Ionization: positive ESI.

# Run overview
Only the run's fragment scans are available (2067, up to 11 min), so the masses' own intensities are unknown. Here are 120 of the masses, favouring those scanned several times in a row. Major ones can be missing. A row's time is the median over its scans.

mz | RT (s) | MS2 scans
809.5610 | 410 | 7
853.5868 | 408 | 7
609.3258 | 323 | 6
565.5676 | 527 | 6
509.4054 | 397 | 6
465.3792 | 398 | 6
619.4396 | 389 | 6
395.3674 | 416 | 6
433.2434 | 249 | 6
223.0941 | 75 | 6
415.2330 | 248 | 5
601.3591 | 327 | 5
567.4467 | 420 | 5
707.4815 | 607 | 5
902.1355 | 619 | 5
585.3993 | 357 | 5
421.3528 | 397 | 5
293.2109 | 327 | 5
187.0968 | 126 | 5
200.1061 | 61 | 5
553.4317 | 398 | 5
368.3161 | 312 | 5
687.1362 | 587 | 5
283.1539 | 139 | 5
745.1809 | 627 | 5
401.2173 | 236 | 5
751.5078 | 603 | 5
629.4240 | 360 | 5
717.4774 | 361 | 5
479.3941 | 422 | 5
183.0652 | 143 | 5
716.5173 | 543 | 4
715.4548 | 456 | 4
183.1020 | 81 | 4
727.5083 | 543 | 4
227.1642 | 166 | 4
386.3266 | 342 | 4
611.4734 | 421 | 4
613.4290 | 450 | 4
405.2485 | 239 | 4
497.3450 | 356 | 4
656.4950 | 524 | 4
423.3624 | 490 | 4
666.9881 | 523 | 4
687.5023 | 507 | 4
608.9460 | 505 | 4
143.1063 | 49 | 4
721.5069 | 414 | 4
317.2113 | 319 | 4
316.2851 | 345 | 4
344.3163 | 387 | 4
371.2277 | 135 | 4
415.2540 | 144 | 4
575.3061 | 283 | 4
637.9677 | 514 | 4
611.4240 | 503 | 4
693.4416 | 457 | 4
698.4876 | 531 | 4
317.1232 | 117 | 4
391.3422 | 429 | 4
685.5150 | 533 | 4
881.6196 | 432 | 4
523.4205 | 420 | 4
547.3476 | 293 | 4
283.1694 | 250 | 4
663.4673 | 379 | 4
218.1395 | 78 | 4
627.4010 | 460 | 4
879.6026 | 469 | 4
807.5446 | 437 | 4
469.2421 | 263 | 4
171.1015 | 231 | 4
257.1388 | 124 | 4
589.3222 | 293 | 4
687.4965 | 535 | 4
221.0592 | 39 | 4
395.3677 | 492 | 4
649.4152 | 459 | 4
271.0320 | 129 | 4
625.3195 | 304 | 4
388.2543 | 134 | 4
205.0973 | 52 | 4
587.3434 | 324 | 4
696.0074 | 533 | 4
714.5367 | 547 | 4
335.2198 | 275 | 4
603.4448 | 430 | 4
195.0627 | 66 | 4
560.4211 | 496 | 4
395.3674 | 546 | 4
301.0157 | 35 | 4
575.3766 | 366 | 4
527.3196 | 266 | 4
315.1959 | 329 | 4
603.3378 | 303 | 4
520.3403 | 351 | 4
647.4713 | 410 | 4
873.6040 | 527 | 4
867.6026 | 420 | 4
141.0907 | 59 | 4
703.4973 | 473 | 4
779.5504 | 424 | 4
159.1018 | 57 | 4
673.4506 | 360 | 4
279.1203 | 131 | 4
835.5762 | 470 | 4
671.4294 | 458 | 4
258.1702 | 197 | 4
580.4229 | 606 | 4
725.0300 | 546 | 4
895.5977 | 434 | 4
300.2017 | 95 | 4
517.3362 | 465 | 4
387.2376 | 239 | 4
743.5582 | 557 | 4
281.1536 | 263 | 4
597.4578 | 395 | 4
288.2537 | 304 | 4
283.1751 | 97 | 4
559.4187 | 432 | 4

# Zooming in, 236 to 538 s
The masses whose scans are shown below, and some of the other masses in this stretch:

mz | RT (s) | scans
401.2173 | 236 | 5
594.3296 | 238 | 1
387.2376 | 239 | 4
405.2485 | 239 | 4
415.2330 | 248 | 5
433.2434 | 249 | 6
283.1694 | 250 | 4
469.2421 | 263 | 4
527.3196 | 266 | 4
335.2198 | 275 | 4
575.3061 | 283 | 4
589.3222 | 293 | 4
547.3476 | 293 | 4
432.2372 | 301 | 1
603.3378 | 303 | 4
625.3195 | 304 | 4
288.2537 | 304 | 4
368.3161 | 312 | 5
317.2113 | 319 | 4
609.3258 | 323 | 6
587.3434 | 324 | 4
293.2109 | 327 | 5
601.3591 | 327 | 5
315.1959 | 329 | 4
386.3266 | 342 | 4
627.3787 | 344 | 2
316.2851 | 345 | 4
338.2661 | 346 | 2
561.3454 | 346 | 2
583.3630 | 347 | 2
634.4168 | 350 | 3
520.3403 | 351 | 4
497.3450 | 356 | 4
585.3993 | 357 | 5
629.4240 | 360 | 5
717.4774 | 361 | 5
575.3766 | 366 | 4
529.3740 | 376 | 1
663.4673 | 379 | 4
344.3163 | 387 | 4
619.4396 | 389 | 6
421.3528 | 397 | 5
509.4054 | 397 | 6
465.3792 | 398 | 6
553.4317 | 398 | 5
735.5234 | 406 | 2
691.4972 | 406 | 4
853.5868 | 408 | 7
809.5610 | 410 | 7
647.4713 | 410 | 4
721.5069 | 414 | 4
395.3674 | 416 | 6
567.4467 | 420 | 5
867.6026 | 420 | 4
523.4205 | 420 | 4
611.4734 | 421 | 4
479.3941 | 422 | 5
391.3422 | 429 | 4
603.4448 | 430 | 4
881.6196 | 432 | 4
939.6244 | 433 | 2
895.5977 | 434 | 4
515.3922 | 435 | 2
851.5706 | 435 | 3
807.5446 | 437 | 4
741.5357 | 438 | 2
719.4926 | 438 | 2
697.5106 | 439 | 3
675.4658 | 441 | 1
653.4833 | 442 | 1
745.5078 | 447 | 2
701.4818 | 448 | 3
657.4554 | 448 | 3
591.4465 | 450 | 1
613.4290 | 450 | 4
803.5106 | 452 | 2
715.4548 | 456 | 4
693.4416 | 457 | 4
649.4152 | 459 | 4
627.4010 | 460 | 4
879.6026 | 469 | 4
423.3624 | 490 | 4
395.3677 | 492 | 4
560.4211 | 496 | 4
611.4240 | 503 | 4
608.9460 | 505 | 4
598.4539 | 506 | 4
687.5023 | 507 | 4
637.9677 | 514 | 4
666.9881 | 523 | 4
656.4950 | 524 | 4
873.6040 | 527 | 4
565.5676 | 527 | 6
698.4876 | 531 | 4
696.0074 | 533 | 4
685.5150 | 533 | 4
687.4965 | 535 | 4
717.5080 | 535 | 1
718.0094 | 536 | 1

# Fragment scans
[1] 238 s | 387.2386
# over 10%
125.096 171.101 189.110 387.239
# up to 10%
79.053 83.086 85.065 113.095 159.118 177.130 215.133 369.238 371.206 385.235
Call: By mass alone: 125.096 C8H13O+, 85.065 C5H9O+, 83.086 C6H11+, 79.053 C6H7+. Tentative formulas, best first: C21H31N4O3+ 0.08. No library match.

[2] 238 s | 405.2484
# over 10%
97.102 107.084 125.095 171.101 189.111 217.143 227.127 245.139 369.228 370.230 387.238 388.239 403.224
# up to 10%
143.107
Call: Ion formula C20H37O8+; adduct and structure open. Estimated probability 1.00. Class: Fatty Acyls.
Fragment ions:
  387.238 C20H35O7+
  369.228 C20H33O6+
  227.127 C12H19O4+
  217.143 C11H21O4+
  189.111 C9H17O4+
  171.101 C9H15O3+
  143.107 C8H15O2+
  125.095 C8H13O+

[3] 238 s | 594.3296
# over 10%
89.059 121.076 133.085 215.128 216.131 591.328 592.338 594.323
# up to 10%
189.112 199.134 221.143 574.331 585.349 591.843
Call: By mass alone: 121.076 C7H9N2+, 89.059 C4H9O2+. No formula scored well. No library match.

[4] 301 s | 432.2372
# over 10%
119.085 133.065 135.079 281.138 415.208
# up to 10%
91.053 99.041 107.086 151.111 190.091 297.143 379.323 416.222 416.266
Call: Ion formula C23H31N5NaO2+; adduct and structure open. Estimated probability 0.91.
Fragment ions:
  415.208 C23H28N4NaO2+
  151.111 C10H15O+
  135.079 C9H11O+
  133.065 C9H9O+
  119.085 C9H11+
  107.086 C8H11+
  99.041 C3H8NaO2+

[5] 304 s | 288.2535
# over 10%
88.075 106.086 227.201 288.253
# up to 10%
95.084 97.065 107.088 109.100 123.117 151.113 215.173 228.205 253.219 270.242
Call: Level 3: C16H33NO3 | [M+H]+ | Lauryl diethanolamide or isomer | C(O)CN(CCO)C(=O)CCCCCCCCCCC Branching and double-bond position are not determined by this spectrum. Belongs to Lipids and lipid-like molecules > Fatty Acyls.
Fragment ions:
  288.253 precursor
  270.242 C16H32NO2+
  227.201 C14H27O2+
  106.086 C4H12NO2+
  95.084 C7H11+
  88.075 C4H10NO+

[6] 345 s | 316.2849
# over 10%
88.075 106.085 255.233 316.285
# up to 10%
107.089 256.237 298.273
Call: Likely formula C18H37NO3 ([M+H]+, ion C18H38NO3+). A better scan would help confirm this. Estimated probability 0.87.
Candidates for C18H37NO3 [M+H]+, with the chance of each:
  N,N-bis(2-hydroxyethyl)tetradecanamide, CCCCCCCCCCCCCC(=O)N(CCO)CCO 0.39
  something else 0.61
Fragment ions:
  316.285 precursor
  298.273 C18H36NO2+
  106.085 C4H12NO2+
  88.075 C4H10NO+

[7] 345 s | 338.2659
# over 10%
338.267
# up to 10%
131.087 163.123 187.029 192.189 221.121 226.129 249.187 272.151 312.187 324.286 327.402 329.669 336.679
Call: Comes out with scan 6, and together they fit one molecule, C18H37NO3, as [M+H]+ there and [M+Na]+ here. That would make the ion C18H37NNaO3+.

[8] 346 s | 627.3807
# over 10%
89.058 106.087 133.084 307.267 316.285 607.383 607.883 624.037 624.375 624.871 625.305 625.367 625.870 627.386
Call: By mass alone: 106.087 C4H12NO2+. No formula scored well. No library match.

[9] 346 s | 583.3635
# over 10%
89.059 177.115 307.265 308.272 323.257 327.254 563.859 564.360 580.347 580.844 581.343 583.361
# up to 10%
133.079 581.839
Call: Tentative composition C33H52NaO7+. A better scan would help confirm this.

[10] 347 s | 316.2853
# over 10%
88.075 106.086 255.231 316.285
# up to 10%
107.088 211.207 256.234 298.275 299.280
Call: Likely N,N-bis(2-hydroxyethyl)tetradecanamide, CCCCCCCCCCCCCC(=O)N(CCO)CCO or a close isomer (C18H37NO3, [M+H]+). Estimated probability 0.73. Class: Fatty Acyls.
Fragment ions:
  316.285 precursor
  255.231 C16H31O2+
  106.086 C4H12NO2+
  88.075 C4H10NO+

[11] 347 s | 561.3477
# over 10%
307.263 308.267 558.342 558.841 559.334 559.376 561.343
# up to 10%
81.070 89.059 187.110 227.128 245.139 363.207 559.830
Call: By mass alone: 89.059 C4H9O2+, 81.070 C6H9+. No formula scored well. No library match.

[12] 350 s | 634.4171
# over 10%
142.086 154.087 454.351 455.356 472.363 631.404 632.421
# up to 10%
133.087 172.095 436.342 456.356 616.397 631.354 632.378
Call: Neutral losses: C6H10O5 to 472.363, C6H12O6 to 454.351. By mass alone: 154.087 C8H12NO2+, 142.086 C7H12NO2+. No formula scored well. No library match.

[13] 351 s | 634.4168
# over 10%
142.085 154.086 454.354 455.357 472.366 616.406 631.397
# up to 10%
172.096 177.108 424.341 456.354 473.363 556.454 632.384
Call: Neutral losses: H2O to 616.406, C6H12O6 to 454.354. By mass alone: 154.086 C8H12NO2+. No formula scored well. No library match.

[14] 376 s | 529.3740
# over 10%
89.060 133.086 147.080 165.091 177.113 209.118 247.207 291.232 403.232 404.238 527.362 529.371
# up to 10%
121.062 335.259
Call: Likely formula C29H52O8 ([M+H]+, ion C29H53O8+). Estimated probability 0.91.
Candidates for C29H52O8 [M+H]+, with the chance of each:
  CCCCCCC(C)(C)c1ccc(OCCOCCOCCOCCOCCOCCOCCO)cc1 0.09
  CCCCCCCCCc1ccc(OCCOCCOCCOCCOCCOCCOCCO)cc1 0.08
  something else 0.83
Fragment ions:
  529.371 precursor
  403.232 C20H35O8+
  335.259 C21H35O3+
  291.232 C19H31O2+
  209.118 C12H17O3+
  165.091 C10H13O2+
  147.080 C10H11O+

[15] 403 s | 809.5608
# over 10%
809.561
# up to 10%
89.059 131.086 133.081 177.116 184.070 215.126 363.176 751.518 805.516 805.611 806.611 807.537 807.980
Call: By mass alone: 131.086 C10H11+, 89.059 C4H9O2+. No formula scored well. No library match.

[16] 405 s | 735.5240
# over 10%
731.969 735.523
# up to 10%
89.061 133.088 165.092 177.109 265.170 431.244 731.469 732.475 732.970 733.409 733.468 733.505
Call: Tentative composition C37H76NaO12+. Another ion of the same compound would help confirm this.

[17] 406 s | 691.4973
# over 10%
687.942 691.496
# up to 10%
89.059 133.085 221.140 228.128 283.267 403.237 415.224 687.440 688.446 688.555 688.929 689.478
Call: By mass alone: 89.059 C4H9O2+. No formula scored well. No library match.

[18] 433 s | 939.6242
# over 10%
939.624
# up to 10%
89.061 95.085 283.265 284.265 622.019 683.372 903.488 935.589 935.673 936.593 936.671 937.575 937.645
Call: Tentative composition C46H92NaO17+. A better scan would help confirm this.

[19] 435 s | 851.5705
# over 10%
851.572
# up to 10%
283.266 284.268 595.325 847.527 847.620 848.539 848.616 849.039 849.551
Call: Tentative composition C42H84NaO15+. Another ion of the same compound would help confirm this.

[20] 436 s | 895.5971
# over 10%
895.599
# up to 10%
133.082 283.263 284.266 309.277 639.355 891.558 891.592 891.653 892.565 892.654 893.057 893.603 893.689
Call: Tentative composition C44H88NaO16+. Another ion of the same compound would help confirm this.

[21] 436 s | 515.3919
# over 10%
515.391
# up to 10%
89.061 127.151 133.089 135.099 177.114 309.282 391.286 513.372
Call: Tentative composition C27H56NaO7+. A better scan would help confirm this.

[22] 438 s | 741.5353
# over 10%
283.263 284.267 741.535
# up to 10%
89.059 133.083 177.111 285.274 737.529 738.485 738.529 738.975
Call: [M+H]+ of C38H76O13; a weak lead is CCCCCCCCCCCCCCCC(=O)OCCOCCOCCOCCOCCOCCOCCOCCOCCOCCOCCO or something close to it. A better scan would help confirm this. Estimated probability 0.70.
Fragment ions:
  741.535 precursor
  283.263 C18H35O2+
  177.111 C8H17O4+
  89.059 C4H9O2+

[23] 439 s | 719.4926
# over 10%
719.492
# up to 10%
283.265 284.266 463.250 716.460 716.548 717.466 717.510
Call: Likely CCCCCCCCCCCCCCCC(=O)OCCOCCOCCOCCOCCOCCOCCOCCOCCOCCO or a close isomer (C36H72O12, [M+Na]+).

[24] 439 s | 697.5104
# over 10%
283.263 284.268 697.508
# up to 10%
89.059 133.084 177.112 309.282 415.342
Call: Appears at about the same time as scan 23, and the two masses fit one molecule, C36H72O12, as [M+Na]+ there and [M+H]+ here. The ion is then C36H73O12+.
Fragment ions:
  697.508 precursor
  283.263 C18H35O2+
  177.112 C8H17O4+
  89.059 C4H9O2+

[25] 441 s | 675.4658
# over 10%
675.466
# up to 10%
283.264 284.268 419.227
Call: Tentative composition C34H68NaO11+. A better scan would help confirm this.

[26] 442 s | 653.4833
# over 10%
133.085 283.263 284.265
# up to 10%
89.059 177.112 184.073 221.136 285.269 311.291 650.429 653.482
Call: [M+H]+ of C34H68O11; a weak lead is CCCCCCCCCCCCCCCC(=O)OCCOCCOCCOCCOCCOCCOCCOCCOCCO or something close to it. Estimated probability 0.64.
Fragment ions:
  653.482 precursor
  283.263 C18H35O2+
  177.112 C8H17O4+
  133.085 C6H13O3+

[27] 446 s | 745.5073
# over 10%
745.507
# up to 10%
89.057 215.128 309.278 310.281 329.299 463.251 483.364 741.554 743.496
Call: Ion formula C38H74NaO12+; adduct and structure open. A better scan would help confirm this.

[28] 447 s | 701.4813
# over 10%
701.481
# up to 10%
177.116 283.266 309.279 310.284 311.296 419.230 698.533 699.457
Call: Tentative composition C36H70NaO11+. A better scan would help confirm this.

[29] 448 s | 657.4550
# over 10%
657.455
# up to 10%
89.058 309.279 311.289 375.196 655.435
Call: [M+Na]+ of C34H66O10; a weak lead is CCCCCCCCC=CCCCCCCCC(=O)OCCOCCOCCOCCOCCOCCOCCOCCO or something close to it.

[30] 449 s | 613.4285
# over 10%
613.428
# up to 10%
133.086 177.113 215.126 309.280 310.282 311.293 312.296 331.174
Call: Ion formula C32H62NaO9+; adduct and structure open. A better scan would help confirm this.

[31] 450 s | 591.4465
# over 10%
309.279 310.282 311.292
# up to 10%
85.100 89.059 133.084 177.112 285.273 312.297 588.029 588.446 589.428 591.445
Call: Likely formula C32H62O9 ([M+H]+, ion C32H63O9+). Estimated probability 0.83. Class: Fatty Acyls.
Candidates for C32H62O9 [M+H]+, with the chance of each:
  CCCCCCCCC=CCCCCCCCC(=O)OCCOCCOCCOCCOCCOCCOCCO (in silico) 0.18
  something else 0.82
Fragment ions:
  591.445 precursor
  309.279 C20H37O2+

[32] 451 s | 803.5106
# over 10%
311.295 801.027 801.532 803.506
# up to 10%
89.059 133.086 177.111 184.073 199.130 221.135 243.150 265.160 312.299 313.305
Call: By mass alone: 133.086 C6H13O3+, 89.059 C4H9O2+. No formula scored well. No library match.

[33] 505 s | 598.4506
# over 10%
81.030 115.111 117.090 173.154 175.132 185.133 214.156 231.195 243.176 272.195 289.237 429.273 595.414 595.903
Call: By mass alone: 173.154 C10H21O2+. No formula scored well. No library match.

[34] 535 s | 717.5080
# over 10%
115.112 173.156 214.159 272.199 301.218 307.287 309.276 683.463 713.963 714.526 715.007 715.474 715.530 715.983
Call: By mass alone: 115.112 C7H15O+. No formula scored well. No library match.

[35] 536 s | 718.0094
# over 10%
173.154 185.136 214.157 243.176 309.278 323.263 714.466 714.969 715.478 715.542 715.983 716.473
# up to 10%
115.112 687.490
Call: By mass alone: 173.154 C10H21O2+, 115.112 C7H15O+. No formula scored well. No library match.

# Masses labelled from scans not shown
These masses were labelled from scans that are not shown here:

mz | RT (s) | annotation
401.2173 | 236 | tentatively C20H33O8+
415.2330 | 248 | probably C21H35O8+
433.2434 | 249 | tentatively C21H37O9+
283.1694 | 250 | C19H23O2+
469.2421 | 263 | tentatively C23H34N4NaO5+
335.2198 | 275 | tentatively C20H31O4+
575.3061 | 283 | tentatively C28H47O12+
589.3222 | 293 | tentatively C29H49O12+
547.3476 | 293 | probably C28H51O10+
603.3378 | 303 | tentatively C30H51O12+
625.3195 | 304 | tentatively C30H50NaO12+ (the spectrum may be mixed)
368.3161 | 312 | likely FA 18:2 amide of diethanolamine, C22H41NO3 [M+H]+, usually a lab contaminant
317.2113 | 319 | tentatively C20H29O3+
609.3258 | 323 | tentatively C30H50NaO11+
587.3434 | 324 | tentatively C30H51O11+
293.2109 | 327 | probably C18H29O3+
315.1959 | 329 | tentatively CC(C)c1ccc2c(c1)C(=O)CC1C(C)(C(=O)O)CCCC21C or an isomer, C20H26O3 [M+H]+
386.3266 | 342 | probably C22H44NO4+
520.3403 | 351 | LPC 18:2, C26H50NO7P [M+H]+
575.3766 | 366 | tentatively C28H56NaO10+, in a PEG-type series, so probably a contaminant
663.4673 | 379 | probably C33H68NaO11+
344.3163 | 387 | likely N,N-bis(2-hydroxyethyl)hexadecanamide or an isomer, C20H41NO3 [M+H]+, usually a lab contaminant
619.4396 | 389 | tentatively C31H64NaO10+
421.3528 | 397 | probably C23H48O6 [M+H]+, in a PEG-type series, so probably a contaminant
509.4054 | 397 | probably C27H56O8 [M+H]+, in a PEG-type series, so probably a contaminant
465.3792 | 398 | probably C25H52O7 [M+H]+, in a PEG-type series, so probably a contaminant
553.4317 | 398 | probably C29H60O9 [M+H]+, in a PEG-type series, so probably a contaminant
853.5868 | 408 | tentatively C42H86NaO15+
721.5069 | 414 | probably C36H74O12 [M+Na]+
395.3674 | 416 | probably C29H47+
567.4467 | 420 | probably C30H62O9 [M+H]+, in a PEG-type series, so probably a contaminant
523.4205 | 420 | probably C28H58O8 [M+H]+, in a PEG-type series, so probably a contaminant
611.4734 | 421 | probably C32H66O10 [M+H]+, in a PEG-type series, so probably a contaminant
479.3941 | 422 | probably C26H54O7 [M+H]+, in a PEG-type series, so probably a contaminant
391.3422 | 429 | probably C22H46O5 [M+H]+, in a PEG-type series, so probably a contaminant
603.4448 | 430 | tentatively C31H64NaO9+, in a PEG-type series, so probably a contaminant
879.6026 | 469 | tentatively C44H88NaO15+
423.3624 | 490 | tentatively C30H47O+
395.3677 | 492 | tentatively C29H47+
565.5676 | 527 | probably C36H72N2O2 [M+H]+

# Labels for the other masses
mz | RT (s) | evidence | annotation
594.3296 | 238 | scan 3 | unknown
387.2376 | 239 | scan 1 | unknown
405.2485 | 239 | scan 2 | C20H37O8+
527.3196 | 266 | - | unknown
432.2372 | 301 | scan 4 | C23H31N5NaO2+
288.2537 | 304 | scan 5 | tentatively Lauryl diethanolamide or an isomer, C16H33NO3 [M+H]+, usually a lab contaminant
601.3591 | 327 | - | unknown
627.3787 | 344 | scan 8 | unknown
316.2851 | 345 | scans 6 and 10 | likely N,N-bis(2-hydroxyethyl)tetradecanamide or an isomer, C18H37NO3 [M+H]+, usually a lab contaminant
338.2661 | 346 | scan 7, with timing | probably [M+Na]+ of the molecule that gives 316.2851 (likely N,N-bis(2-hydroxyethyl)tetradecanamide or an isomer), usually a lab contaminant
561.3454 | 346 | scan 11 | unknown
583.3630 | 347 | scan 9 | tentatively C33H52NaO7+
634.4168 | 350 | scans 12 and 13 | unknown
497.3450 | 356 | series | likely an ethoxylated polymer, in a series with steps of C2H4O
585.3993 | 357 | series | likely an ethoxylated polymer, in a series with steps of C2H4O
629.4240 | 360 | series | likely an ethoxylated polymer, in a series with steps of C2H4O
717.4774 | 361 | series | likely an ethoxylated polymer, in a series with steps of C2H4O
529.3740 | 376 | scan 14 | probably C29H52O8 [M+H]+, in a PEG-type series, so probably a contaminant
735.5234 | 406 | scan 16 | tentatively C37H76NaO12+, in a PEG-type series, so probably a contaminant
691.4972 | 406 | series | likely an ethoxylated polymer, in a series with steps of C2H4O
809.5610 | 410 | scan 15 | unknown
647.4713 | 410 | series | likely an ethoxylated polymer, in a series with steps of C2H4O
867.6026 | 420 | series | likely an ethoxylated polymer, in a series with steps of C2H4O
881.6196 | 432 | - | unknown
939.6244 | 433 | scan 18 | tentatively C46H92NaO17+
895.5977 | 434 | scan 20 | tentatively C44H88NaO16+
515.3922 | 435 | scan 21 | tentatively C27H56NaO7+, in a PEG-type series, so probably a contaminant
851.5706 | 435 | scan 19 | tentatively C42H84NaO15+
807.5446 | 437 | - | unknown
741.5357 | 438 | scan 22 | tentatively CCCCCCCCCCCCCCCC(=O)OCCOCCOCCOCCOCCOCCOCCOCCOCCOCCOCCO or an isomer, C38H76O13 [M+H]+, usually a lab contaminant
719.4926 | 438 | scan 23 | likely CCCCCCCCCCCCCCCC(=O)OCCOCCOCCOCCOCCOCCOCCOCCOCCOCCO or an isomer, C36H72O12 [M+Na]+, usually a lab contaminant
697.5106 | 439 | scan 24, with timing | probably [M+H]+ of the molecule that gives 719.4926 (C36H72O12), usually a lab contaminant
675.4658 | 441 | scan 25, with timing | probably [M+Na]+ of the molecule that gives 653.4833 (C34H68O11), usually a lab contaminant
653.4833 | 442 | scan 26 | tentatively CCCCCCCCCCCCCCCC(=O)OCCOCCOCCOCCOCCOCCOCCOCCOCCO or an isomer, C34H68O11 [M+H]+, usually a lab contaminant
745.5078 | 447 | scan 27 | probably C38H74NaO12+
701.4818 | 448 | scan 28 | tentatively C36H70NaO11+
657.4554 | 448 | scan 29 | tentatively CCCCCCCCC=CCCCCCCCC(=O)OCCOCCOCCOCCOCCOCCOCCOCCO or an isomer, C34H66O10 [M+Na]+, usually a lab contaminant
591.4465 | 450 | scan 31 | probably C32H62O9 [M+H]+
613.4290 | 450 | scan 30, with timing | probably [M+Na]+ of the molecule that gives 591.4465 (C32H62O9)
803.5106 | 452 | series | likely an ethoxylated polymer, in a series with steps of C2H4O
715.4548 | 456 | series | likely an ethoxylated polymer, in a series with steps of C2H4O
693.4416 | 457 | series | likely an ethoxylated polymer, in a series with steps of C2H4O
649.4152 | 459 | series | likely an ethoxylated polymer, in a series with steps of C2H4O
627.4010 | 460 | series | likely an ethoxylated polymer, in a series with steps of C2H4O
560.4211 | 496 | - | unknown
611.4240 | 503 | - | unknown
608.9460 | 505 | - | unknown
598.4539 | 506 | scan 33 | unknown
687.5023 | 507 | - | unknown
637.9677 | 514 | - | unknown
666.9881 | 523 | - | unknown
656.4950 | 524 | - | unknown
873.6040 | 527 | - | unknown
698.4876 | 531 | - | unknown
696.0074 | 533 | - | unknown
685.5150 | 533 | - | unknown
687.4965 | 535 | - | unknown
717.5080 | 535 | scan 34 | unknown
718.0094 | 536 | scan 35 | unknown

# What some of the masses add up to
- At 345 s, 2 masses probably come from one molecule, likely N,N-bis(2-hydroxyethyl)tetradecanamide or an isomer (C18H37NO3), usually a lab contaminant: 316.2851 [M+H]+ and 338.2661 [M+Na]+.
- At 438 s, 2 masses probably come from one molecule, likely CCCCCCCCCCCCCCCC(=O)OCCOCCOCCOCCOCCOCCOCCOCCOCCOCCO or an isomer (C36H72O12), usually a lab contaminant: 719.4926 [M+Na]+ and 697.5106 [M+H]+.
- At 442 s, 2 masses probably come from one molecule, tentatively CCCCCCCCCCCCCCCC(=O)OCCOCCOCCOCCOCCOCCOCCOCCOCCO or an isomer (C34H68O11), usually a lab contaminant: 653.4833 [M+H]+ and 675.4658 [M+Na]+.
- At 450 s, 2 masses probably come from one molecule, C32H62O9: 591.4465 [M+H]+ and 613.4290 [M+Na]+.